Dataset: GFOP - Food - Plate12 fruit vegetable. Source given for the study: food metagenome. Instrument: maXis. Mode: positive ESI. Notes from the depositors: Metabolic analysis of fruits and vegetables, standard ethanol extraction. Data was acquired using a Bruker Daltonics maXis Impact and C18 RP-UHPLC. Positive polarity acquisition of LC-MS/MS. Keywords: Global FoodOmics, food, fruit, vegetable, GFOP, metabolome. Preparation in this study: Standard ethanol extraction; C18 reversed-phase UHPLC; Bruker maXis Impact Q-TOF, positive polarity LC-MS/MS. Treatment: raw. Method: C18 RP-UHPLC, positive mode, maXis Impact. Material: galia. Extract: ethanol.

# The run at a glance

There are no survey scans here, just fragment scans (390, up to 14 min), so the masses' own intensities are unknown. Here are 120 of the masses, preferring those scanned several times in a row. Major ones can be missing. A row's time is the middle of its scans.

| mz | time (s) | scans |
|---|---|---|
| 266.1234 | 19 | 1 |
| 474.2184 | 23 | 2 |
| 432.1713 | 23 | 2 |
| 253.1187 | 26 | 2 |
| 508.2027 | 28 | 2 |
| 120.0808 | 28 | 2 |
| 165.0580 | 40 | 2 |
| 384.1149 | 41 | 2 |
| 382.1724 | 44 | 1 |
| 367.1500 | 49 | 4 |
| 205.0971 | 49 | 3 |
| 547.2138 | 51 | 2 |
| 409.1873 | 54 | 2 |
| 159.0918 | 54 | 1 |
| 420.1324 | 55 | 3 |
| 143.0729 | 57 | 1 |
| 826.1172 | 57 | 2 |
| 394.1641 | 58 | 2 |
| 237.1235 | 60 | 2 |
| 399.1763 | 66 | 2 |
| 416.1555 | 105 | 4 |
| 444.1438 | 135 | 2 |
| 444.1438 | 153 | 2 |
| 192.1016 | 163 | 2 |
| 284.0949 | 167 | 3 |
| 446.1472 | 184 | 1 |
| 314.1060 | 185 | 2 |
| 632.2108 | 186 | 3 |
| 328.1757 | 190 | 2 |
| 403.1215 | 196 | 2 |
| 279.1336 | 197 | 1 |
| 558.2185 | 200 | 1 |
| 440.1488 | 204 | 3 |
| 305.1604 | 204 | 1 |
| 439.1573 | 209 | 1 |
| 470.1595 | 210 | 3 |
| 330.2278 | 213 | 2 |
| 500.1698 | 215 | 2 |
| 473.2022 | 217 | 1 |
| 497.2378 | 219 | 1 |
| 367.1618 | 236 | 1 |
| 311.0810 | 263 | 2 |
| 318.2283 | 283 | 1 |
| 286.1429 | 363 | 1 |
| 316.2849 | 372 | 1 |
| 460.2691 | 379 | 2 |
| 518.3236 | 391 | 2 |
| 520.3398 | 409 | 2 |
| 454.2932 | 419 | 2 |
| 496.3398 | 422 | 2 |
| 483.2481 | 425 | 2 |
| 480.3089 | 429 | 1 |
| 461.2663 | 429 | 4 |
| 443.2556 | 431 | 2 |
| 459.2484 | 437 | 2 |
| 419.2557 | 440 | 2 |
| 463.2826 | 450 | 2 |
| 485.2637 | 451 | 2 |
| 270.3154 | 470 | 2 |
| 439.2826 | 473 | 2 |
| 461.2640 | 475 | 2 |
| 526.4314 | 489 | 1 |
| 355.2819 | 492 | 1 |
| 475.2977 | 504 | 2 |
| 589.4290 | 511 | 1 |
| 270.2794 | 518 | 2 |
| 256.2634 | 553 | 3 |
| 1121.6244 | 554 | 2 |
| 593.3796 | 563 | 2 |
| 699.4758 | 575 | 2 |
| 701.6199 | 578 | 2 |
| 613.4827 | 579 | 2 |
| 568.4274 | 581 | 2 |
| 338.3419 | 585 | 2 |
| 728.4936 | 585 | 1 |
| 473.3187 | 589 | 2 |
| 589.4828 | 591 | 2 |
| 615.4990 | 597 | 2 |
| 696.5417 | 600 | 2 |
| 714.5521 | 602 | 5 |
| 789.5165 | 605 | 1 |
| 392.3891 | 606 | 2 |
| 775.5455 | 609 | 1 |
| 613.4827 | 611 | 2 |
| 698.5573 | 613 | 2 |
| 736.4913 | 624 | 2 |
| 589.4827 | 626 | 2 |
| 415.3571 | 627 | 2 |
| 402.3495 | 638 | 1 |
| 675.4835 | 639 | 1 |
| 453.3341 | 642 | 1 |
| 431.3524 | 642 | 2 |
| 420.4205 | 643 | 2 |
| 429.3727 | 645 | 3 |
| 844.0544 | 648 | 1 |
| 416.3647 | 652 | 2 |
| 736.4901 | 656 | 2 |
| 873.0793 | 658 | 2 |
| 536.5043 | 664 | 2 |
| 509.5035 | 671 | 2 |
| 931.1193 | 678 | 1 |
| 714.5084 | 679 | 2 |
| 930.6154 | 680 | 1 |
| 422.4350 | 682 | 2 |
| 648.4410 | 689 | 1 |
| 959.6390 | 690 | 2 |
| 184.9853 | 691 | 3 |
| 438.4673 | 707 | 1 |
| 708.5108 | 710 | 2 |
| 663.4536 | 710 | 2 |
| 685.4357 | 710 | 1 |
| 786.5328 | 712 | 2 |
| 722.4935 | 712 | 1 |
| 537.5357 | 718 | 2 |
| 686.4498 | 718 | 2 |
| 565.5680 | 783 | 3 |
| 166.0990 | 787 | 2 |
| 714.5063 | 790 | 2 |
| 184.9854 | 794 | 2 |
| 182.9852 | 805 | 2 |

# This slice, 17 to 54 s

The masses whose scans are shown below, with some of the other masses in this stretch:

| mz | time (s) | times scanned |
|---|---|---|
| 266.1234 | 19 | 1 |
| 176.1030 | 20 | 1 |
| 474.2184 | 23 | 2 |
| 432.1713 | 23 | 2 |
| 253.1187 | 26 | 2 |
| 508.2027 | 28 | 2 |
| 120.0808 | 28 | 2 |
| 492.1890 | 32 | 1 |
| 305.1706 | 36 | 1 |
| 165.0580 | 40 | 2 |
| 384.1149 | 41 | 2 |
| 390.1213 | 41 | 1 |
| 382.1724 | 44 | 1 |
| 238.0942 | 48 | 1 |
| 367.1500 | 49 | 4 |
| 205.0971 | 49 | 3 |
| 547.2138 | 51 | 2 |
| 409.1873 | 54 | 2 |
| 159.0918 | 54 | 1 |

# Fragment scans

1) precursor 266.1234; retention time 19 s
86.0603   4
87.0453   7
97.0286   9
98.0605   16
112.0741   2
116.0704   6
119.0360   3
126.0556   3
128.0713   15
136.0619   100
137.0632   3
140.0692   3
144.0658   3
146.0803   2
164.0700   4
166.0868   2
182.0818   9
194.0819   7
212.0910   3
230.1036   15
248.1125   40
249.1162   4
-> Assigned product ions: 248.1125 C10H18NO6+, 128.0713 C6H10NO2+, 98.0605 C5H8NO+, 97.0286 C5H5O2+. C10H20NO7+; most likely C10H19NO7 as [M+H]+. No structure assigned.

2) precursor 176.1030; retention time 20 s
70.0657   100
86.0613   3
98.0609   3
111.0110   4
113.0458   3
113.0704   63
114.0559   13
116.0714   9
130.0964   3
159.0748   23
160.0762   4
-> Peaks explained: 116.0714 C5H10NO2+, 114.0559 C5H8NO2+, 113.0704 C5H9N2O+, 70.0657 C4H8N+. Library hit: Citrulline; C6H13N3O3; [M+H]+; NC(=O)NCCCC(N)C(=O)O. Isomers are not excluded.

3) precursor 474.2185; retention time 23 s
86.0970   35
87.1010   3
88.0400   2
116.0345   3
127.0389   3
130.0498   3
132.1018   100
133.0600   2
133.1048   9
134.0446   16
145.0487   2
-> Fragments with one fitting formula: 132.1018 C6H14NO2+, 86.0970 C5H12N+.

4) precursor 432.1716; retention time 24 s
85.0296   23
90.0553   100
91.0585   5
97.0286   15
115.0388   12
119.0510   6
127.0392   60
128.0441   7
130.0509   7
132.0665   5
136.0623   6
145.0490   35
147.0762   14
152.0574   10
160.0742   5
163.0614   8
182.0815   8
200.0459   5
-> Fragments with one fitting formula: 147.0762 C5H11N2O3+, 127.0392 C6H7O3+, 115.0388 C5H7O3+, 97.0286 C5H5O2+, 90.0553 C3H8NO2+.

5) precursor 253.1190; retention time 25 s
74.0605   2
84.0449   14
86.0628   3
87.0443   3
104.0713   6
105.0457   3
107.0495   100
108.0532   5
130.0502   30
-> Peaks explained: 130.0502 C5H8NO3+, 107.0495 C7H7O+, 84.0449 C4H6NO+. [M+H]+ of C12H16N2O4; a weak lead is NC(CCC(=O)NCc1ccccc1O)C(=O)O or something close to it. Class: Carboxylic acids and derivatives.

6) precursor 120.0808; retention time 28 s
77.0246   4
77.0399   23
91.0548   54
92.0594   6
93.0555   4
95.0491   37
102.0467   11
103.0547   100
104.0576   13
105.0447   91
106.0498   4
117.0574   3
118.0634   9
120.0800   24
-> The ion is C8H10N+. May be an in-source fragment.

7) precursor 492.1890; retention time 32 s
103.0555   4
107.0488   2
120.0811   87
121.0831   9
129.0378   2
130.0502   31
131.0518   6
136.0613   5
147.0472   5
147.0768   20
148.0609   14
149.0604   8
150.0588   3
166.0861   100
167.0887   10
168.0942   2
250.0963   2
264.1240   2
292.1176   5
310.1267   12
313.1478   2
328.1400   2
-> Fragments with one fitting formula: 147.0768 C5H11N2O3+, 130.0502 C5H8NO3+, 120.0811 C8H10N+.

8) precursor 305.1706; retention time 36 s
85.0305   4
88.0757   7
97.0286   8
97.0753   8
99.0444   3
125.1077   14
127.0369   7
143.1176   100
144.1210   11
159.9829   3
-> Peaks explained: 143.1176 C7H15N2O+, 125.1077 C7H13N2+. Ion formula probably C13H25N2O6+.

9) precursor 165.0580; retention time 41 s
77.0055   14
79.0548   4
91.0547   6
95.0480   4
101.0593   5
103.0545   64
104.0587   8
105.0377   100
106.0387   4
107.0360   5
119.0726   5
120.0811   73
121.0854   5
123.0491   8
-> Precursor loses C2H4O2 to 105.0377. Fragments with one fitting formula: 101.0593 C5H9O2+.

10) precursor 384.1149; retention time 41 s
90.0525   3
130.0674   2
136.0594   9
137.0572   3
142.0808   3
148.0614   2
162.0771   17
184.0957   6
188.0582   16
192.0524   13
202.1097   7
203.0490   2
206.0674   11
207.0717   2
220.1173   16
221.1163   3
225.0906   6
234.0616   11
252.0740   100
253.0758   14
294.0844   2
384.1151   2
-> Fragments: 192.0524 C7H6N5O2+, 162.0771 C7H8N5+. Level 3: C14H17N5O8 | [M+H]+ | S-N6-succinyladenosine or isomer | O=C(O)CC(Nc1ncnc2c1ncn2C1OC(CO)C(O)C1O)C(=O)O

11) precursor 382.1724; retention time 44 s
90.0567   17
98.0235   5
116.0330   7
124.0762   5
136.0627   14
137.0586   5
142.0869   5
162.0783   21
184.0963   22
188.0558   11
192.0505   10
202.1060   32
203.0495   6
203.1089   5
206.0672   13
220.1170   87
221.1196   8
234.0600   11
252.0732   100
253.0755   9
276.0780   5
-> Fragments with one fitting formula: 124.0762 C7H10NO+, 98.0235 C4H4NO2+.

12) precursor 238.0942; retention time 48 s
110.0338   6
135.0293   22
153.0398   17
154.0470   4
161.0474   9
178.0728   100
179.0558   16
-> Assigned product ions: 179.0558 C7H7N4O2+, 178.0728 C7H8N5O+, 153.0398 C5H5N4O2+, 135.0293 C5H3N4O+. C9H12N5O3+; most likely C9H11N5O3 as [M+H]+. No structure assigned.

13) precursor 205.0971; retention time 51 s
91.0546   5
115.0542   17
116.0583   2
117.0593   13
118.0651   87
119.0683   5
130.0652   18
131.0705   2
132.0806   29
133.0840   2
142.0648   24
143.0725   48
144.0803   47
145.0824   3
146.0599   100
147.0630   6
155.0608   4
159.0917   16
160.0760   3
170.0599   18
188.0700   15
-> Fragment formulas: 146.0599 C9H8NO+, 144.0803 C10H10N+, 132.0806 C9H10N+, 118.0651 C8H8N+. Neutral formula C11H12N2O2 ([M+H]+); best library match Tryptophan, SMILES NC(Cc1c[nH]c2ccccc12)C(=O)O. Compound class: Organoheterocyclic compounds > Indoles and derivatives.

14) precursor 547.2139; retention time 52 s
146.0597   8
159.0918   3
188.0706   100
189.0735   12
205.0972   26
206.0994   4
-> Formula candidates: C24H39N2O8S2+ 0.12.

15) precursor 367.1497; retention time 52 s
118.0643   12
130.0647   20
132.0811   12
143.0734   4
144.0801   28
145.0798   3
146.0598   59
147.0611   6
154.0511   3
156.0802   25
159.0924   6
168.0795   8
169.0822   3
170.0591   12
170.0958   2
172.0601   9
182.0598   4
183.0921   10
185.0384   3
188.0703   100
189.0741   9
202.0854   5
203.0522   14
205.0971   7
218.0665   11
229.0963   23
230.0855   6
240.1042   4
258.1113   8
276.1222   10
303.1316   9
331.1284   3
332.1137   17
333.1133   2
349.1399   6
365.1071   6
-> Fragment formulas: 188.0703 C11H10NO2+, 146.0598 C9H8NO+. C17H22N2O7, [M+H]+: 1-beta-D-Glucopyranosyl-L-tryptophan or an isomer (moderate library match). C(N)(Cc1cn(C2OC(CO)C(O)C(O)C2O)c2ccccc12)C(=O)O

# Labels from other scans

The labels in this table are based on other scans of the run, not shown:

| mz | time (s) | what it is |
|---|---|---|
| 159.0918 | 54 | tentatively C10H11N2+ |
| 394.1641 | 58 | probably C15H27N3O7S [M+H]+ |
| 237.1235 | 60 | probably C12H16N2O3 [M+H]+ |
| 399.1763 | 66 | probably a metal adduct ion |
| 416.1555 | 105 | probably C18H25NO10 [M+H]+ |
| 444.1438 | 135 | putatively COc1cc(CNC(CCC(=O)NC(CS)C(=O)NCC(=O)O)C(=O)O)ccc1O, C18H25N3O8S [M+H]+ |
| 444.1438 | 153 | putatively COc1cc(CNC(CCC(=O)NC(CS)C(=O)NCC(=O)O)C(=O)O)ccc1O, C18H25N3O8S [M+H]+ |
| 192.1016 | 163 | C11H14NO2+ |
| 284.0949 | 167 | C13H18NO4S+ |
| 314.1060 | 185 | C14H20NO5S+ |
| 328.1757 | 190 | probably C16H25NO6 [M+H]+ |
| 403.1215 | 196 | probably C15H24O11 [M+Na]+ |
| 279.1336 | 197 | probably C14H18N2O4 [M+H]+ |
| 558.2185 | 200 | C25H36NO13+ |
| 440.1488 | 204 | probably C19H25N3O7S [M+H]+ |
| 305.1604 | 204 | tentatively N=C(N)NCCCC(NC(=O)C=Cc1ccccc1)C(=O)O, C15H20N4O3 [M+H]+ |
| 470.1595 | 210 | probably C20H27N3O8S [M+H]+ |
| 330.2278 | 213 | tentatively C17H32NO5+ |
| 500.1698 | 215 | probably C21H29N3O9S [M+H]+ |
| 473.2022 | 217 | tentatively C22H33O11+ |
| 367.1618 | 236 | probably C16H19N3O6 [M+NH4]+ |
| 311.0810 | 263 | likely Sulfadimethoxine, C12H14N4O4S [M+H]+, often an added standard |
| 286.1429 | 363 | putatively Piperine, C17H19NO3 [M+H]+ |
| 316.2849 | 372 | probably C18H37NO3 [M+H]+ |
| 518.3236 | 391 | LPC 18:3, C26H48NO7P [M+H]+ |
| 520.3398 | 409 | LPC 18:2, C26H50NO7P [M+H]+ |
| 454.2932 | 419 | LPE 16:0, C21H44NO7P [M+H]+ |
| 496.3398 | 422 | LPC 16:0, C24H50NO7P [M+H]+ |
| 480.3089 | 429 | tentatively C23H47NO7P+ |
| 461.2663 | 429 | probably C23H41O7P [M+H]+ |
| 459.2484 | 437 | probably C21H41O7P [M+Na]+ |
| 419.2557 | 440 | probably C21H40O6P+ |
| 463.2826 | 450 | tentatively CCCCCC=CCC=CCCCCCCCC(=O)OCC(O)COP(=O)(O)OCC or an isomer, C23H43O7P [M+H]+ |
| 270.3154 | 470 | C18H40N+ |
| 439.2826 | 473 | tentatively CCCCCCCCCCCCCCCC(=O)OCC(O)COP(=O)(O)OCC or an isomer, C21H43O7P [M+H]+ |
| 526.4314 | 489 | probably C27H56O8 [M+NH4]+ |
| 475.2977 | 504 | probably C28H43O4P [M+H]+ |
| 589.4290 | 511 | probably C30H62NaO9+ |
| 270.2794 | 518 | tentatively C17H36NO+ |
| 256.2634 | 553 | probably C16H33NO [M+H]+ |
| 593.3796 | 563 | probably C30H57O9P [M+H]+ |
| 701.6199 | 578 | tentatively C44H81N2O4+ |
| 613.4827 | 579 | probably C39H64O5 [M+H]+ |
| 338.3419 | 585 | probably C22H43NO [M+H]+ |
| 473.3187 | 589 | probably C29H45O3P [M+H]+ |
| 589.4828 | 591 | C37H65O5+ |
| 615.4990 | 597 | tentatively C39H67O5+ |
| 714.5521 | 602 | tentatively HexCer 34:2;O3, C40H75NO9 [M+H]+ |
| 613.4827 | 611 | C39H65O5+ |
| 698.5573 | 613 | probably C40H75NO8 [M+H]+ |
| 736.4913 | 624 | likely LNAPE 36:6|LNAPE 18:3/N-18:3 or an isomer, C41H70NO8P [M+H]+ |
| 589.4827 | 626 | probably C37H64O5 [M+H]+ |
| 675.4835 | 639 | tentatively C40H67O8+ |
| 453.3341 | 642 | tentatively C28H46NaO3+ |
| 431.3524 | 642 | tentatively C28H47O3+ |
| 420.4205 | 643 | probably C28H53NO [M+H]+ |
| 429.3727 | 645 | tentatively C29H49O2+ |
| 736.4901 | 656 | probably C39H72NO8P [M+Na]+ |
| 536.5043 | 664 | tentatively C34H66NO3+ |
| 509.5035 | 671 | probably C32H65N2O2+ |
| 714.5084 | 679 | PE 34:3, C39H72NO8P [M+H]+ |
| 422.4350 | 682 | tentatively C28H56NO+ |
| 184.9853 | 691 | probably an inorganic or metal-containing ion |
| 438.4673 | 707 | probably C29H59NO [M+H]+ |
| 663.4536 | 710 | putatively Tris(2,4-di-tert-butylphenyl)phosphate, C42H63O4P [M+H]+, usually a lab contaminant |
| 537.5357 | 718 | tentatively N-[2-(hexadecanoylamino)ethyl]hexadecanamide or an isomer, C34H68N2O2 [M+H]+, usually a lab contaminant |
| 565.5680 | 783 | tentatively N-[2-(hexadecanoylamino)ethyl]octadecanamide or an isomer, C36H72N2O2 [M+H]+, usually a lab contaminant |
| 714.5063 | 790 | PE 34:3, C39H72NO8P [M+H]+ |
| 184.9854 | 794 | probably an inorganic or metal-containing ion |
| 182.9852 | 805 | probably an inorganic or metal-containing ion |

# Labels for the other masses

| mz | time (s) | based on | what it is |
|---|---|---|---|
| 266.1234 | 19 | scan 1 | probably C10H19NO7 [M+H]+ |
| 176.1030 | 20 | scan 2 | putatively Citrulline, C6H13N3O3 [M+H]+ |
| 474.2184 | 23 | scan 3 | unknown |
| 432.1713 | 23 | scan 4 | unknown |
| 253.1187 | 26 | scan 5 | tentatively NC(CCC(=O)NCc1ccccc1O)C(=O)O or an isomer, C12H16N2O4 [M+H]+ |
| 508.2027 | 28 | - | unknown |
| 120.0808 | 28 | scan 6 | probably C8H10N+ |
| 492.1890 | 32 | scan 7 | unknown |
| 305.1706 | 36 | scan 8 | tentatively C13H25N2O6+ |
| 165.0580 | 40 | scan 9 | unknown |
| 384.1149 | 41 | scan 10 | tentatively S-N6-succinyladenosine or an isomer, C14H17N5O8 [M+H]+ |
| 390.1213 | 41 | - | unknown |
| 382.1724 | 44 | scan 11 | unknown |
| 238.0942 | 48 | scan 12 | probably C9H11N5O3 [M+H]+ |
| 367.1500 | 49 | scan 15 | tentatively 1-beta-D-Glucopyranosyl-L-tryptophan or an isomer, C17H22N2O7 [M+H]+ |
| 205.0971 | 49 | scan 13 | putatively Tryptophan, C11H12N2O2 [M+H]+ |
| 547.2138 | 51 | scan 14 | unknown |
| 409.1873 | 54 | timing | probably [2M+H]+ of the molecule that gives 205.0971 (putatively Tryptophan) |
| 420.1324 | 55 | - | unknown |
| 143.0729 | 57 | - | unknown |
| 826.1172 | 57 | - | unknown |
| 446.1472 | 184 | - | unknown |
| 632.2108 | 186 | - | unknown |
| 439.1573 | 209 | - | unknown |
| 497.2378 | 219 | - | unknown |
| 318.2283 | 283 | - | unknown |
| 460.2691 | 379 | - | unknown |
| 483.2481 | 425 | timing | probably [M+Na]+ of the molecule that gives 461.2663 (C23H41O7P) |
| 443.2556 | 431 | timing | probably [M+H-H2O]+ of the molecule that gives 461.2663 (C23H41O7P) |
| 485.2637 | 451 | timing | probably [M+Na]+ of the molecule that gives 463.2826 (tentatively CCCCCC=CCC=CCCCCCCCC(=O)OCC(O)COP(=O)(O)OCC or an isomer) |
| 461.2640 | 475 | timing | probably [M+Na]+ of the molecule that gives 439.2826 (tentatively CCCCCCCCCCCCCCCC(=O)OCC(O)COP(=O)(O)OCC or an isomer) |
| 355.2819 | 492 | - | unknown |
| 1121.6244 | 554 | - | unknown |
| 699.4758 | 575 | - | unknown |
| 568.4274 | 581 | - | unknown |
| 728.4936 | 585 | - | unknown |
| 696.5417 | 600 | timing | probably [M+H-H2O]+ of the molecule that gives 714.5521 (tentatively HexCer 34:2;O3) |
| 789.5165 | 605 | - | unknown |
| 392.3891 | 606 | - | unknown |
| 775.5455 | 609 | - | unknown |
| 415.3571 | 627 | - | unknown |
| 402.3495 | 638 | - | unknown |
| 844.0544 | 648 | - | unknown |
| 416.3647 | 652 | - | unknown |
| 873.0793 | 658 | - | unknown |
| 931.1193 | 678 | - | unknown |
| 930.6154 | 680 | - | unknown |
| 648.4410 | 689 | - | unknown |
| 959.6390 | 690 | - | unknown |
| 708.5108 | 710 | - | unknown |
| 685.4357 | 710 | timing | probably [M+Na]+ of the molecule that gives 663.4536 (putatively Tris(2,4-di-tert-butylphenyl)phosphate), usually a lab contaminant |
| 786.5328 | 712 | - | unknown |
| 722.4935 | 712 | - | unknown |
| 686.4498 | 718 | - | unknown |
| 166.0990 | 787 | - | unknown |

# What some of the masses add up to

- At 49 s, 2 masses probably come from one molecule, putatively Tryptophan (C11H12N2O2): 205.0971 [M+H]+ and 409.1873 [2M+H]+.
- At 429 s, 3 masses probably come from one molecule, C23H41O7P: 461.2663 [M+H]+, 483.2481 [M+Na]+ and 443.2556 [M+H-H2O]+.
- At 450 s, 2 masses probably come from one molecule, tentatively CCCCCC=CCC=CCCCCCCCC(=O)OCC(O)COP(=O)(O)OCC or an isomer (C23H43O7P): 463.2826 [M+H]+ and 485.2637 [M+Na]+.
- At 473 s, 2 masses probably come from one molecule, tentatively CCCCCCCCCCCCCCCC(=O)OCC(O)COP(=O)(O)OCC or an isomer (C21H43O7P): 439.2826 [M+H]+ and 461.2640 [M+Na]+.
- At 602 s, 2 masses probably come from one molecule, tentatively HexCer 34:2;O3 (C40H75NO9): 714.5521 [M+H]+ and 696.5417 [M+H-H2O]+.
- At 710 s, 2 masses probably come from one molecule, putatively Tris(2,4-di-tert-butylphenyl)phosphate (C42H63O4P), usually a lab contaminant: 663.4536 [M+H]+ and 685.4357 [M+Na]+.